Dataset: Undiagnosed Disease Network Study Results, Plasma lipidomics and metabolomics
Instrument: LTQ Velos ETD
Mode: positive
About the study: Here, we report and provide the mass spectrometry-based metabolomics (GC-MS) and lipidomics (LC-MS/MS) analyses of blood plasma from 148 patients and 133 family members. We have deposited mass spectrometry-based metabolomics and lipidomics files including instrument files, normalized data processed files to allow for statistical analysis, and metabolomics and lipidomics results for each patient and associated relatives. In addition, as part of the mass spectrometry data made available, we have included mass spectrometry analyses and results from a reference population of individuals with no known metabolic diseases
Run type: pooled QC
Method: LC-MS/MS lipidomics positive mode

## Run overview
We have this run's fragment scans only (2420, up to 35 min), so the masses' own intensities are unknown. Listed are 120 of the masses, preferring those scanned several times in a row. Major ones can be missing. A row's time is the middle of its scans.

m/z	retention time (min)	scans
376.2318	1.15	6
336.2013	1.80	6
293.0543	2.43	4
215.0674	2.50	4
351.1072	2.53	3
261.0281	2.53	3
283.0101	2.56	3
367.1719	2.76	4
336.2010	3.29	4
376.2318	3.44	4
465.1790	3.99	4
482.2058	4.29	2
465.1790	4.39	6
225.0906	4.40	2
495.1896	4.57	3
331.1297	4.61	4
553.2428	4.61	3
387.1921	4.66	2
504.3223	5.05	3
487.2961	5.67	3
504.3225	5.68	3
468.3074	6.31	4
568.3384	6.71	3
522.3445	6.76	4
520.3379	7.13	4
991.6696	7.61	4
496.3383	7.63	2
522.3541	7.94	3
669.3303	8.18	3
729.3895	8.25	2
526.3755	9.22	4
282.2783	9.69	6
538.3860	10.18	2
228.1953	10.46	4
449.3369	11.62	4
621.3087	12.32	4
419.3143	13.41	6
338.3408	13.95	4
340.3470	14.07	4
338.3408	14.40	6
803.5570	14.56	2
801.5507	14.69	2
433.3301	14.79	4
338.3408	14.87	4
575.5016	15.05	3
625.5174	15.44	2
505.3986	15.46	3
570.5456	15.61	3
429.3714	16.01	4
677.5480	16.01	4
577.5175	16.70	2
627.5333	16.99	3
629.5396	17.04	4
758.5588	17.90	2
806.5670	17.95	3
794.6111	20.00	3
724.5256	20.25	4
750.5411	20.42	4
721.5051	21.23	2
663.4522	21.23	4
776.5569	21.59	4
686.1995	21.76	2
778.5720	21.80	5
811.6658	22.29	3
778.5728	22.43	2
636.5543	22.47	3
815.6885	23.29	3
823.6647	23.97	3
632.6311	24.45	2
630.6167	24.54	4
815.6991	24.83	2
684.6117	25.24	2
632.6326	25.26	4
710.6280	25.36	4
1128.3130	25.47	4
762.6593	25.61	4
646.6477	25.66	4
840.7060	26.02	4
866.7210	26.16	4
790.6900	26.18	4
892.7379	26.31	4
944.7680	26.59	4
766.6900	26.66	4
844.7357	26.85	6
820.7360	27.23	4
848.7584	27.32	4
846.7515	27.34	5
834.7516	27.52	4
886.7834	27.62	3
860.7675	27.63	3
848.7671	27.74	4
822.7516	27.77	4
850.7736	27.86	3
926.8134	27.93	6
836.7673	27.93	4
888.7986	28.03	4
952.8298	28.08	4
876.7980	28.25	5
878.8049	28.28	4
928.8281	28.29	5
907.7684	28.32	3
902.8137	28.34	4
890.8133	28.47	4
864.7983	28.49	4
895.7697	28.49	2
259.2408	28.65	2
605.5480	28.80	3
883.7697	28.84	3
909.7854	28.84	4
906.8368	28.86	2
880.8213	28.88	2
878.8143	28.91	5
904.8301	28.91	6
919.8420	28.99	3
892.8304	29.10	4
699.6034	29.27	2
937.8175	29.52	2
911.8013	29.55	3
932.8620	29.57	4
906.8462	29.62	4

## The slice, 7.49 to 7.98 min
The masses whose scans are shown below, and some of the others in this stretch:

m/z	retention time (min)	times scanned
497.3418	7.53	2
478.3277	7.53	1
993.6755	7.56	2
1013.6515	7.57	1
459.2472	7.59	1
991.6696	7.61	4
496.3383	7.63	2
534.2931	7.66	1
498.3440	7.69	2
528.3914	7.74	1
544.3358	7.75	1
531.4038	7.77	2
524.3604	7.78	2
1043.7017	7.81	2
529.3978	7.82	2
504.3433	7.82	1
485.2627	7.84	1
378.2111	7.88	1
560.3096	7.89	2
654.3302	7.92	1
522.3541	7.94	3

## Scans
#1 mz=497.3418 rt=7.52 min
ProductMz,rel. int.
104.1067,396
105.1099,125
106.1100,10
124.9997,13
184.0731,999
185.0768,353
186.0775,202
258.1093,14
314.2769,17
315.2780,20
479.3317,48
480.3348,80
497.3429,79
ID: Composition C24H51NO7P+; not identified further. Estimated probability 0.97. Class: Glycerophospholipids. What was isolated is the M+1 isotope of that ion.

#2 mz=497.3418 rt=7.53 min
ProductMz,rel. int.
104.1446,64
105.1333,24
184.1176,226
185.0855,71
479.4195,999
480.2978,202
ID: Tentative composition C24H51NO7P+. What was isolated is the M+1 isotope of that ion.

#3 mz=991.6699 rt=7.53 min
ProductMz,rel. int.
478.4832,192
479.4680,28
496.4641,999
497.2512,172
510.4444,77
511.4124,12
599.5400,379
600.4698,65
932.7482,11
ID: Composition C48H101N2O14P2+; not identified further. A better scan would help confirm this. Estimated probability 0.95.

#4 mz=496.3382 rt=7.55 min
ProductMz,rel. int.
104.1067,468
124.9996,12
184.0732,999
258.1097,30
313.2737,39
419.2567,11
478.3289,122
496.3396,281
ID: Lipid: LPC 16:0 (C24H50NO7P, [M+H]+).
Peak assignments: 496.3396: C24H51NO7P+ (precursor); 478.3289: C24H49NO6P+ (H2O lost); 184.0732: C5H15NO4P+; 104.1067: C5H14NO+

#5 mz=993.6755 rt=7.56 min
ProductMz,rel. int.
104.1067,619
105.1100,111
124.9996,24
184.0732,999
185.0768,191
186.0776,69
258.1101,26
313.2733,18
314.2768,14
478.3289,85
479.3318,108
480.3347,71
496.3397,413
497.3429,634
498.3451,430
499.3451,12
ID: Tentative composition C48H101N2O14P2+. What was isolated is the M+2 isotope of that ion. Estimated probability 0.62.

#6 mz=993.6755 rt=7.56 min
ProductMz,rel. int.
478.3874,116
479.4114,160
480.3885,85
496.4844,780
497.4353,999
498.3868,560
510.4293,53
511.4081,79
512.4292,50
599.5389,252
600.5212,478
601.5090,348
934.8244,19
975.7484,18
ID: Tentative composition C48H101N2O14P2+. What was isolated is the M+2 isotope of that ion. Estimated probability 0.83.

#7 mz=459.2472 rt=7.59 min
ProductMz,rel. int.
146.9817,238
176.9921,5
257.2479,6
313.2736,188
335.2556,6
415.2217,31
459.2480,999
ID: [M+Na]+ of C21H41O7P; a weak lead is C=COP(=O)(O)OCC(O)COC(=O)CCCCCCCCCCCCCCC or something close to it. Estimated probability 0.51. Class: Glycerophospholipids.
Structure candidates for C21H41O7P [M+Na]+, most likely first: C=COP(=O)(O)OCC(O)COC(=O)CCCCCCCCCCCCCCC 25%; CCCCCCCCCCCCCCCC(=O)OCC(O)COP1(=O)OCCO1 (in silico) 10%; not listed 65%
Peak assignments: 459.2480: C21H41NaO7P+ (precursor); 415.2217: C19H37NaO6P+ (C2H4O lost); 313.2736: C19H37O3+ (C2H4NaO4P lost); 146.9817: C2H5NaO4P+

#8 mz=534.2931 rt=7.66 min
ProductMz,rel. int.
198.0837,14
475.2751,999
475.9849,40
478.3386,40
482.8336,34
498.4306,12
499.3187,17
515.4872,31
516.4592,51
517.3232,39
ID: Comes out with scan 4, and the two masses fit one molecule, C24H50NO7P, as [M+H]+ there and [M+K]+ here. That would make the ion C24H50KNO7P+.

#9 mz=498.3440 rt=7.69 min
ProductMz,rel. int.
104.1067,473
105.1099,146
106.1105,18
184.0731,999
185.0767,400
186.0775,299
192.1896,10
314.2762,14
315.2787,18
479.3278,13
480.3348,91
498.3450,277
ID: Tentative composition C24H51NO7P+. What was isolated is the M+2 isotope of that ion. Estimated probability 0.70.

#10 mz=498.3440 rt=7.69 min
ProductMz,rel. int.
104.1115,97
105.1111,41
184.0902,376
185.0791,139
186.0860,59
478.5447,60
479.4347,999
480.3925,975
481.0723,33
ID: Tentative composition C24H51NO7P+. What was isolated is the M+2 isotope of that ion.

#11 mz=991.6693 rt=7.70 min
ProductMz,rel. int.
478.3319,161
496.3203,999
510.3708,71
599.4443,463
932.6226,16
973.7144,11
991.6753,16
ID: Elutes with scan 4, and together they fit one molecule, C24H50NO7P, as [M+H]+ there and [2M+H]+ here. So this ion is probably C48H101N2O14P2+.
Peak assignments: 991.6753: C48H101N2O14P2+ (precursor); 599.4443: C29H63N2O10+; 496.3203: C34H42NO2+; 478.3319: C31H44NO3+

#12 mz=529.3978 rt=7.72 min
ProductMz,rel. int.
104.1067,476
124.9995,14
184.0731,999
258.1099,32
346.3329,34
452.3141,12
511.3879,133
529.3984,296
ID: Mass differences fit H2O to 511.3879. Tentative formulas, best first: C32H53N2O4+ 0.82; C25H58N2O7P+ 0.16. Top candidate: [M+H]+ of C32H52N2O4. Under C32H53N2O4+: assigned ions: 511.3879 C32H51N2O3+, 104.1067 C5H14NO+.

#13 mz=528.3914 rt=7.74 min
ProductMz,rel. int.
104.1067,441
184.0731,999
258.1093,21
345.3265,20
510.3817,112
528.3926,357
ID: Mass differences fit H2O to 510.3817. Fragments with one fitting formula: 104.1067 C5H14NO+. Commonly read as 104.1067 (choline), though other structures fit. Tentative formulas, best first: C28H55N3O4P+ 0.11.

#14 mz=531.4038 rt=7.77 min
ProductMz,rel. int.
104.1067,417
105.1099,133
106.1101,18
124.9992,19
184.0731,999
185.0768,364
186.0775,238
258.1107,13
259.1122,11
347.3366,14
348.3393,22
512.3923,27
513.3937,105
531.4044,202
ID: Mass differences fit H2O to 513.3937. Fragments with one fitting formula: 104.1067 C5H14NO+. Commonly read as 104.1067 (choline), though other structures fit.

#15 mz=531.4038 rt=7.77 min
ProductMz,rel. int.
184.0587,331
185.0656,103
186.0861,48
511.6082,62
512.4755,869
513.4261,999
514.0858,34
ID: Tentative composition C33H55O5+. A better scan would help confirm this. Much of the strong signal is not assigned to this ion.

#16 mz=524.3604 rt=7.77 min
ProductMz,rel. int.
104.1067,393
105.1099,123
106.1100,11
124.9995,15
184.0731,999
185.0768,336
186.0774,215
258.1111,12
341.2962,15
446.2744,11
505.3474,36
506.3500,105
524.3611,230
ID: Composition C26H53NO7P+; not identified further. Estimated probability 0.97. Class: Glycerophospholipids. What was isolated is the M+2 isotope of that ion.

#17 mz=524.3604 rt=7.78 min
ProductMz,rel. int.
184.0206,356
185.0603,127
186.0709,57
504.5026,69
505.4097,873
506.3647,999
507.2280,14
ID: Composition C26H53NO7P+; not identified further. What was isolated is the M+2 isotope of that ion.

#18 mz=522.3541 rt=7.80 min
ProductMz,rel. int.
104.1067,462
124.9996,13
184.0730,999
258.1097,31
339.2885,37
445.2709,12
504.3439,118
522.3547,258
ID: Lipid: LPC 18:1 (C26H52NO7P, [M+H]+).
Peak assignments: 522.3547: C26H53NO7P+ (precursor); 504.3439: C26H51NO6P+ (H2O lost); 184.0730: C5H15NO4P+; 104.1067: C5H14NO+

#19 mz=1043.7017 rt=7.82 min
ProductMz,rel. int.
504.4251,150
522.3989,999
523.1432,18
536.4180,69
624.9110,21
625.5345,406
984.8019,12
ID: Composition C52H105N2O14P2+; not identified further. A better scan would help confirm this. Much of the strong signal is not assigned to this ion.

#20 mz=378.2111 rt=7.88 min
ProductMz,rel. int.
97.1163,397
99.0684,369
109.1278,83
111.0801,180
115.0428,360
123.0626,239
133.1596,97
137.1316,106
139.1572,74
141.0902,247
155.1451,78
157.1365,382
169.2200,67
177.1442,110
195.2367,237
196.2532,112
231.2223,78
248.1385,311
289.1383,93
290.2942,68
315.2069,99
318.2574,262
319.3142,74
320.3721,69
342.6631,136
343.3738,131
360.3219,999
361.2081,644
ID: Fragments with one fitting formula: 137.1316 C10H17+, 111.0801 C7H11O+.

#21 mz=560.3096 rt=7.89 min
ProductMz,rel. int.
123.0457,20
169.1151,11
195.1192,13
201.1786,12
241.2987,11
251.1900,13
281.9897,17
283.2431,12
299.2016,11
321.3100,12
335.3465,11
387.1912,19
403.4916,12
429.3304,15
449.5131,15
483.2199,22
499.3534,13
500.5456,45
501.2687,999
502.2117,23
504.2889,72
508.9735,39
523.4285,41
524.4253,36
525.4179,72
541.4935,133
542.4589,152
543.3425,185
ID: Appears at about the same time as scan 18, and together they fit one molecule, C26H52NO7P, as [M+H]+ there and [M+K]+ here. The ion is then C26H52KNO7P+.

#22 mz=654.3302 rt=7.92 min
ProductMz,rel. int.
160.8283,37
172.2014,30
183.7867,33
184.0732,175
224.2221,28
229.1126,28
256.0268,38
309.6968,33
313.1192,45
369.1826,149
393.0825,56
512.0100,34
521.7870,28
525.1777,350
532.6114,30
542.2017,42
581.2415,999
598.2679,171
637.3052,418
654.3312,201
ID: Tentative composition C33H54NO8P2+. Estimated probability 0.58.
Structure candidates for C33H50O8P2 [M+NH4]+, most likely first: CC(C)(C)c1ccc(OP2(=O)OCC3(CO2)COP(=O)(Oc2ccc(C(C)(C)C)cc2C(C)(C)C)OC3)c(C(C)(C)C)c1 33%; not listed 67%
Peak assignments: 654.3312: C33H54NO8P2+ (precursor); 637.3052: C33H51O8P2+ (NH3 lost); 598.2679: C29H46NO8P2+ (C4H8 lost); 581.2415: C29H43O8P2+ (C4H11N lost); 525.1777: C25H35O8P2+ (C8H19N lost); 369.1826: C19H30O5P+; 313.1192: C15H22O5P+; 184.0732: C5H15NO4P+

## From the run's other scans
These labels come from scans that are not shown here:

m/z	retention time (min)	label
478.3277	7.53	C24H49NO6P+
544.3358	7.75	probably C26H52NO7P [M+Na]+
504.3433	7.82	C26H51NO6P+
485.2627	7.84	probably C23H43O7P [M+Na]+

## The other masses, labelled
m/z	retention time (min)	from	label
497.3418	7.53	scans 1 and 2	perhaps an isotope peak of C24H51NO7P+
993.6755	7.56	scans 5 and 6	perhaps an isotope peak of C48H101N2O14P2+
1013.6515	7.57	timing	probably [2M+Na]+ of the molecule that gives 496.3383 (LPC 16:0)
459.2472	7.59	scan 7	tentatively C=COP(=O)(O)OCC(O)COC(=O)CCCCCCCCCCCCCCC or an isomer, C21H41O7P [M+Na]+
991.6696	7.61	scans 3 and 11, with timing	probably [2M+H]+ of the molecule that gives 496.3383 (LPC 16:0)
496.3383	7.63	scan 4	LPC 16:0, C24H50NO7P [M+H]+
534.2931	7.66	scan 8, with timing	probably [M+K]+ of the molecule that gives 496.3383 (LPC 16:0)
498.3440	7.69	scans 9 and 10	perhaps an isotope peak of C24H51NO7P+
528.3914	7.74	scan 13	unlabelled
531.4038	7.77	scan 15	tentatively C33H55O5+ (the spectrum may be mixed)
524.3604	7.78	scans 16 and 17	perhaps an isotope peak of C26H53NO7P+
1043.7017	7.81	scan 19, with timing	probably [2M+H]+ of the molecule that gives 544.3358 (C26H52NO7P)
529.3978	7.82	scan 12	unlabelled
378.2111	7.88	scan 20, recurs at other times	unlabelled (perhaps background, or a peak's tail)
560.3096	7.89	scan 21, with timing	probably [M+K]+ of the molecule that gives 522.3541 (LPC 18:1)
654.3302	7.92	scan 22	tentatively C33H54NO8P2+
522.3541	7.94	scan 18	LPC 18:1, C26H52NO7P [M+H]+

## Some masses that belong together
- At 7.63 min, 4 masses probably come from one molecule, LPC 16:0 (C24H50NO7P): 496.3383 [M+H]+, 534.2931 [M+K]+, 991.6696 [2M+H]+ and 1013.6515 [2M+Na]+.
- At 7.75 min, 2 masses probably come from one molecule, C26H52NO7P: 544.3358 [M+Na]+ and 1043.7017 [2M+H]+.
- At 7.94 min, 2 masses probably come from one molecule, LPC 18:1 (C26H52NO7P): 522.3541 [M+H]+ and 560.3096 [M+K]+.